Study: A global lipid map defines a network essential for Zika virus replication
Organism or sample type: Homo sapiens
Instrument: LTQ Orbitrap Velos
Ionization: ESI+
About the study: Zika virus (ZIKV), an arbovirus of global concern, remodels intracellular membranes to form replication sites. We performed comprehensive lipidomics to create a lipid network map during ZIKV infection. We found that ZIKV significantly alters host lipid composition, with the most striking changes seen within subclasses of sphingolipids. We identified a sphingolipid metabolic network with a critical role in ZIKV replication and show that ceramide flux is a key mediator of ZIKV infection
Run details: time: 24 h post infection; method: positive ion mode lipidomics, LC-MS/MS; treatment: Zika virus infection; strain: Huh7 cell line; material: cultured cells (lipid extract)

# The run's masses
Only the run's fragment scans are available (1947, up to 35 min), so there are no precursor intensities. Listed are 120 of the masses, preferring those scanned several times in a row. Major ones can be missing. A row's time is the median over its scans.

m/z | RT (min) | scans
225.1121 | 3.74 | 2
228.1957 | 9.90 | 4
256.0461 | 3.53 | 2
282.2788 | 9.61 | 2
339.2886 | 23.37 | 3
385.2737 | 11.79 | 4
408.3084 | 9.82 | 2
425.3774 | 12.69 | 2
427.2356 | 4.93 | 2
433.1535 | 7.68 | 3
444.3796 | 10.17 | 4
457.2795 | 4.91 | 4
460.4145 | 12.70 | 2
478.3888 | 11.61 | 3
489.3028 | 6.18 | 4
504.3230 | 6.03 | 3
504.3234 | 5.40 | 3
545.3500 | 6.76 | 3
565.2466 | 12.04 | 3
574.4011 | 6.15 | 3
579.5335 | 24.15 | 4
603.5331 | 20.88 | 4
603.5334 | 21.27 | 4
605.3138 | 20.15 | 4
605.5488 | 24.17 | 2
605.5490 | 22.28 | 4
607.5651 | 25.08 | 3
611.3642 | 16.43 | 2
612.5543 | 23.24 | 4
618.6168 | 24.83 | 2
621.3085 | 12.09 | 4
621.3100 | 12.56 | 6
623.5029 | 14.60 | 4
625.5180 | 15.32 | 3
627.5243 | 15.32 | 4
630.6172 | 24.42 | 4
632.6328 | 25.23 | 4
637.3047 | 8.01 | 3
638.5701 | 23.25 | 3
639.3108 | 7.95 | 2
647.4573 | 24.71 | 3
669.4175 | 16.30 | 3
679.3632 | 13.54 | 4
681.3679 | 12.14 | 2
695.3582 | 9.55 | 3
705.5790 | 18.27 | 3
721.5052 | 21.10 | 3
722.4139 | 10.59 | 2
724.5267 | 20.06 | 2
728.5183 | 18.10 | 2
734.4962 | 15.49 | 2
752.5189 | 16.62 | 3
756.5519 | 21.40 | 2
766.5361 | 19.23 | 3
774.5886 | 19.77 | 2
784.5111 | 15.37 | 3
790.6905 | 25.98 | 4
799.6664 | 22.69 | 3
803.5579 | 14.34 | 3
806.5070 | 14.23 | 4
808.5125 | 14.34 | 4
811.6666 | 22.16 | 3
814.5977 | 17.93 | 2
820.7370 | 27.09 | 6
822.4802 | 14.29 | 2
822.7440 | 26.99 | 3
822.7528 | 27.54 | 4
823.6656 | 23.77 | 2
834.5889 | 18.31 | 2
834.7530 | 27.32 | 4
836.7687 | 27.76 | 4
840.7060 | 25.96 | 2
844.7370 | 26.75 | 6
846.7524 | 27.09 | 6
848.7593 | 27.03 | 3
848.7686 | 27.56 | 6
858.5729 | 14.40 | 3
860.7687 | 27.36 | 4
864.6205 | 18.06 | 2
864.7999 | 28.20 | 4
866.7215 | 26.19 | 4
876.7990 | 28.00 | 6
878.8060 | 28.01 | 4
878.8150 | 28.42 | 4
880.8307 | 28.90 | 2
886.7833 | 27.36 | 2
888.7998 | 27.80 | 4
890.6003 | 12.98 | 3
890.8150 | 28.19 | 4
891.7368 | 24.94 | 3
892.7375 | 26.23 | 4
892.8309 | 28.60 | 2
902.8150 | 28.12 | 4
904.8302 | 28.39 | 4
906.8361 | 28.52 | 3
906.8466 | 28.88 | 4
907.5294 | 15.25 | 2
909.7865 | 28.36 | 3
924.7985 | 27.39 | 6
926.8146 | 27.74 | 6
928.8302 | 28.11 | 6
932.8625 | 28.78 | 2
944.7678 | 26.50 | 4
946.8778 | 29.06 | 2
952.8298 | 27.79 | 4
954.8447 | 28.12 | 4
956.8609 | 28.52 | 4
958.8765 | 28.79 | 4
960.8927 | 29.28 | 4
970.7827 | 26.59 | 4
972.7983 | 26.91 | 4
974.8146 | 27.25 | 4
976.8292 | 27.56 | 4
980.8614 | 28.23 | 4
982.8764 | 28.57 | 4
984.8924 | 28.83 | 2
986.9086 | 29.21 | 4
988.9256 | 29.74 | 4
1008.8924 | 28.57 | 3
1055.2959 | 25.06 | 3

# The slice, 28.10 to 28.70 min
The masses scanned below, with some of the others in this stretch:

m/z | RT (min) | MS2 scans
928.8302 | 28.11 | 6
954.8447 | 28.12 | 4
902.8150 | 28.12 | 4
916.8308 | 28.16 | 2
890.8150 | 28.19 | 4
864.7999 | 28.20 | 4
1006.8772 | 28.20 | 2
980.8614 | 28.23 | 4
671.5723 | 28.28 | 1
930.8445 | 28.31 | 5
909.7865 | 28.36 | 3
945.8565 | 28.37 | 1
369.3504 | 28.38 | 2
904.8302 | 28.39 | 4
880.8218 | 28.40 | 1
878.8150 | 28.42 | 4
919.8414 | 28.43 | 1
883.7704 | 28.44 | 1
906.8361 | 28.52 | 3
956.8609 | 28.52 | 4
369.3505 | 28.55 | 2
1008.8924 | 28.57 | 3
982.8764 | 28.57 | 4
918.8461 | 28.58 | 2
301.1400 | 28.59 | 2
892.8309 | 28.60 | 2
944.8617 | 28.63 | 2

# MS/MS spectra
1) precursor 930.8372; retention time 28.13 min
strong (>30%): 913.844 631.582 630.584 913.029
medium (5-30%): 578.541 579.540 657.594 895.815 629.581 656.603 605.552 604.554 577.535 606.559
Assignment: Tentative composition C59H110NO6+. What was isolated is the M+2 isotope of that ion.

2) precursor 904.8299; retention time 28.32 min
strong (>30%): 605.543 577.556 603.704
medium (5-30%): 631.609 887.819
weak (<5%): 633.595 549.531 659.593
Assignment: Tentative composition C57H110NO6+.

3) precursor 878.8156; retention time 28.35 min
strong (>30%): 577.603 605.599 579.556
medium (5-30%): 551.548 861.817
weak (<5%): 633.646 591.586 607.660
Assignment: Tentative composition C55H108NO6+. A better scan would help confirm this.

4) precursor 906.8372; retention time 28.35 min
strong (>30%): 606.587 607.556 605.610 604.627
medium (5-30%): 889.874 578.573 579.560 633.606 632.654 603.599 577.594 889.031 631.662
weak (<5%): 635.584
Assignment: Tentative composition C57H110NO6+. What was isolated is the M+2 isotope of that ion.

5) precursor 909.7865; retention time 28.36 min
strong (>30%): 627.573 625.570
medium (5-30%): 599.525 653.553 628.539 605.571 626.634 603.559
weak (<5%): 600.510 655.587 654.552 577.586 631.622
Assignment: C57H106NaO6+; most likely C57H106O6 as [M+Na]+. No structure assigned. A better scan would help confirm this.
Peak assignments: 599.525 = C36H71O6+ | 627.573 = C42H75O3+

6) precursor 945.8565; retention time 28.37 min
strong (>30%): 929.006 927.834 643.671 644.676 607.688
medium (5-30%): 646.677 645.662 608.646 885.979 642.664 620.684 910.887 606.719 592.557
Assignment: Tentative composition C59H113N2O6+. This ion alone may not settle the call.

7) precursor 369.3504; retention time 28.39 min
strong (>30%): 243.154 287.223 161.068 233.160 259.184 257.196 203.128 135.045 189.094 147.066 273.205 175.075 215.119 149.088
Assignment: Composition C27H45+; not identified further. A better scan would help confirm this. Much of the strong signal is not assigned to this ion.

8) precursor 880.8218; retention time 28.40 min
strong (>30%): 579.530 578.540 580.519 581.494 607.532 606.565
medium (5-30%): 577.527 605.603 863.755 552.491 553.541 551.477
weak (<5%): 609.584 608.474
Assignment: Composition C55H108NO6+; not identified further. What was isolated is the M+2 isotope of that ion.

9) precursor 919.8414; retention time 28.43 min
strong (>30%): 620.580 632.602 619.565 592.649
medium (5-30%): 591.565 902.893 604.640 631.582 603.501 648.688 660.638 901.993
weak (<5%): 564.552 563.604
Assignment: Tentative composition C57H111N2O6+. This ion alone may not settle the call.

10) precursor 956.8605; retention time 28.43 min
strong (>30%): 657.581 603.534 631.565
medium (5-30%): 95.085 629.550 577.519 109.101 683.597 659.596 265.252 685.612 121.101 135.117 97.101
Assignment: Level 3: TG 58:4 | C61H110O6 | [M+NH4]+.
Peak assignments: 95.085 = C7H11+ | 97.101 = C7H13+ | 109.101 = C8H13+ | 121.101 = C9H13+ | 135.117 = C10H15+ | 265.252 = C18H33O+ | 577.519 = C37H69O4+ | 603.534 = C39H71O4+ | 629.550 = C41H73O4+ | 631.565 = C41H75O4+ | 657.581 = C43H77O4+ | 659.596 = C43H79O4+ | 683.597 = C45H79O4+ | 685.612 = C45H81O4+

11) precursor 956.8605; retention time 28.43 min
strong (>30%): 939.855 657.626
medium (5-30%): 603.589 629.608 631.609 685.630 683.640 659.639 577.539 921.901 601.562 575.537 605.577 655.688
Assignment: Tentative composition C61H114NO6+.

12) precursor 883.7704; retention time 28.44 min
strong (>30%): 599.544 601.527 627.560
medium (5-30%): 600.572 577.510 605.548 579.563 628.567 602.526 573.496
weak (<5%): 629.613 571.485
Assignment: Composition C55H104NaO6+; not identified further. A better scan would help confirm this.

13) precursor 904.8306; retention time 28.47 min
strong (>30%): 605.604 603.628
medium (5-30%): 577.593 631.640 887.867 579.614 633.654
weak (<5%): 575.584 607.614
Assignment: Elutes with scan 5, and together they fit one molecule, C57H106O6, as [M+Na]+ there and [M+NH4]+ here. So this ion is probably C57H110NO6+.

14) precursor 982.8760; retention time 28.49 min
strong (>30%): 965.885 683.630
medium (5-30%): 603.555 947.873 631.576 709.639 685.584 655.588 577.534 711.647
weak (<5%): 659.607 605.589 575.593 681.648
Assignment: Composition C63H116NO6+; not identified further.

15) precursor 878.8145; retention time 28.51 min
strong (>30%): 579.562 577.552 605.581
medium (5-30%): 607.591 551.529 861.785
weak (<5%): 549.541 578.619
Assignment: Tentative composition C55H108NO6+. A better scan would help confirm this.

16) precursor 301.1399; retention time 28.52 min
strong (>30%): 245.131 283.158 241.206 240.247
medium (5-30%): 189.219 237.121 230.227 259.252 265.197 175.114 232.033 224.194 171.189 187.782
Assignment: Tentative composition C16H22NaO4+. A better scan would help confirm this.

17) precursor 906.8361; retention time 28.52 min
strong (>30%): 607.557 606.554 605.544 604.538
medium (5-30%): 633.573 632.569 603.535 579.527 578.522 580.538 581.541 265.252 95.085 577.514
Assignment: Tentative composition C57H110NO6+. What was isolated is the M+2 isotope of that ion.

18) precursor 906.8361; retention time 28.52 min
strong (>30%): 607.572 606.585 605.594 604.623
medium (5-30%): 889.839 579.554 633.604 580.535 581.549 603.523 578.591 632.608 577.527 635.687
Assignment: Tentative composition C57H110NO6+. What was isolated is the M+2 isotope of that ion.

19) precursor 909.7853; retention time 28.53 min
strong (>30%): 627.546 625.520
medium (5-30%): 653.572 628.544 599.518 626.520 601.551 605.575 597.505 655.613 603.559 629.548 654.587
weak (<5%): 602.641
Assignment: Composition C57H106NaO6+; not identified further. A better scan would help confirm this.

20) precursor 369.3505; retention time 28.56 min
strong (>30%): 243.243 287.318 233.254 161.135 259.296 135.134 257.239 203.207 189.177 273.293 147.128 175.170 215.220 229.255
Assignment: Composition C27H45+; not identified further. A better scan would help confirm this. Much of the strong signal is not assigned to this ion.

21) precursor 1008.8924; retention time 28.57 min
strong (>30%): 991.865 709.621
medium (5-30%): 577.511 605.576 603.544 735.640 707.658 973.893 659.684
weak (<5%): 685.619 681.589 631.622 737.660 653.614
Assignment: Composition C65H118NO6+; not identified further. Likely class: Glycerolipids.
Peak assignments: 991.865 = C65H115O6+ (loss of NH3)

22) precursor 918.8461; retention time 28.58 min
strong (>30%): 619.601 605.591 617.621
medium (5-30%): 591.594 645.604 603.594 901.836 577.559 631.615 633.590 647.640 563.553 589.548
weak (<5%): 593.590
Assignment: Composition C58H112NO6+; not identified further. Likely class: Glycerolipids.
Peak assignments: 617.621 = C42H81O2+ | 619.601 = C41H79O3+ | 645.604 = C39H81O6+

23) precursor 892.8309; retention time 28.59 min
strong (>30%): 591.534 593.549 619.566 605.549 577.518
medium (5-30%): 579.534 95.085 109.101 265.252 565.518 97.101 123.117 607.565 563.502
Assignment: Lipid: TG 53:1 (C56H106O6, [M+NH4]+). Only the total of carbons and double bonds is known.
Peak assignments: 95.085 = C7H11+ | 97.101 = C7H13+ | 109.101 = C8H13+ | 123.117 = C9H15+ | 265.252 = C18H33O+ | 563.502 = C36H67O4+ | 565.518 = C36H69O4+ | 577.518 = C37H69O4+ | 579.534 = C37H71O4+ | 591.534 = C38H71O4+ | 593.549 = C38H73O4+ | 605.549 = C39H73O4+ | 607.565 = C39H75O4+ | 619.566 = C40H75O4+

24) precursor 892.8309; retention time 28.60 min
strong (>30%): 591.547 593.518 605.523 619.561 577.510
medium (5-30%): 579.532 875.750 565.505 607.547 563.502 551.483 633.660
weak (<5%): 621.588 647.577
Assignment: Composition C56H110NO6+; not identified further. A better scan would help confirm this.

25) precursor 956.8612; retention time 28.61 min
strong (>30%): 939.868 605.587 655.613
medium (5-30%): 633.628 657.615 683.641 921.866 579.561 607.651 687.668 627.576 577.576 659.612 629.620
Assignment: Tentative composition C61H114NO6+.

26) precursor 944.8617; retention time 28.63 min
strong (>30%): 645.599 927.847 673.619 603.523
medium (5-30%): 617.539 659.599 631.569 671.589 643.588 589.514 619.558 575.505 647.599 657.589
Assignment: Composition C60H114NO6+; not identified further.

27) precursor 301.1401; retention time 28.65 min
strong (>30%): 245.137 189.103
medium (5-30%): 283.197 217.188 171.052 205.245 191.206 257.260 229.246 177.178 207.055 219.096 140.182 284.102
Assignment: Tentative composition C16H22NaO4+. A better scan would help confirm this.

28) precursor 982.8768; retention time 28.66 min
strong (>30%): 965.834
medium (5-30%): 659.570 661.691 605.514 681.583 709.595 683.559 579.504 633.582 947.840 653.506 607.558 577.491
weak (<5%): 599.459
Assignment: Tentative composition C63H116NO6+.

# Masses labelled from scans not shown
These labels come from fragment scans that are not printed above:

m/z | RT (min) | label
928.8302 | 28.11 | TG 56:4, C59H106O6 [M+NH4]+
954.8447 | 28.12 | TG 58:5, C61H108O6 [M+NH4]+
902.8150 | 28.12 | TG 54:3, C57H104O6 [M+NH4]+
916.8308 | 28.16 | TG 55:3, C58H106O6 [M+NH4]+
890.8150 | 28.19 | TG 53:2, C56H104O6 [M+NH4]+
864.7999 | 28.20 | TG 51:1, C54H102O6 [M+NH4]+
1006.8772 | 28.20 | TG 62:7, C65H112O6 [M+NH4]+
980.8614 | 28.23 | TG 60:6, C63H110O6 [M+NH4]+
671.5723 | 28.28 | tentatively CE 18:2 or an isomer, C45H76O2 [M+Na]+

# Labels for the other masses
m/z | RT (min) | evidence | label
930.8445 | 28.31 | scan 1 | perhaps an isotope peak of C59H110NO6+
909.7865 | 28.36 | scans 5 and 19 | probably C57H106O6 [M+Na]+
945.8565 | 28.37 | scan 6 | tentatively C59H113N2O6+
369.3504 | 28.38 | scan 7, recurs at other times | probably C27H45+ (the spectrum may be mixed) (perhaps background, or a peak's tail)
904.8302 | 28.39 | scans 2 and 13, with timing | probably [M+NH4]+ of the molecule that gives 909.7865 (C57H106O6)
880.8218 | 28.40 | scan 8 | perhaps an isotope peak of C55H108NO6+
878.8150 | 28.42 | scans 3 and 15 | tentatively C55H108NO6+
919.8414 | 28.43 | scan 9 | tentatively C57H111N2O6+
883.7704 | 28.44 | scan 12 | probably C55H104NaO6+
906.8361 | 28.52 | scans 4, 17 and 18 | perhaps an isotope peak of C57H110NO6+
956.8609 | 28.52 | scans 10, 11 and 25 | TG 58:4, C61H110O6 [M+NH4]+
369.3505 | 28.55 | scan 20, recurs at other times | probably C27H45+ (the spectrum may be mixed) (perhaps background, or a peak's tail)
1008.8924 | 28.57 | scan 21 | C65H118NO6+
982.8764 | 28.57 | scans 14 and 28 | probably C63H116NO6+
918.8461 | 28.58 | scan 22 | C58H112NO6+
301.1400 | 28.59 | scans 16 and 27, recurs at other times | tentatively C16H22NaO4+ (perhaps background, or a peak's tail)
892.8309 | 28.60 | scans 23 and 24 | TG 53:1, C56H106O6 [M+NH4]+
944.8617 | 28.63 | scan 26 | probably C60H114NO6+

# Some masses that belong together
- At 28.36 min, 2 masses probably come from one molecule, C57H106O6: 909.7865 [M+Na]+ and 904.8302 [M+NH4]+.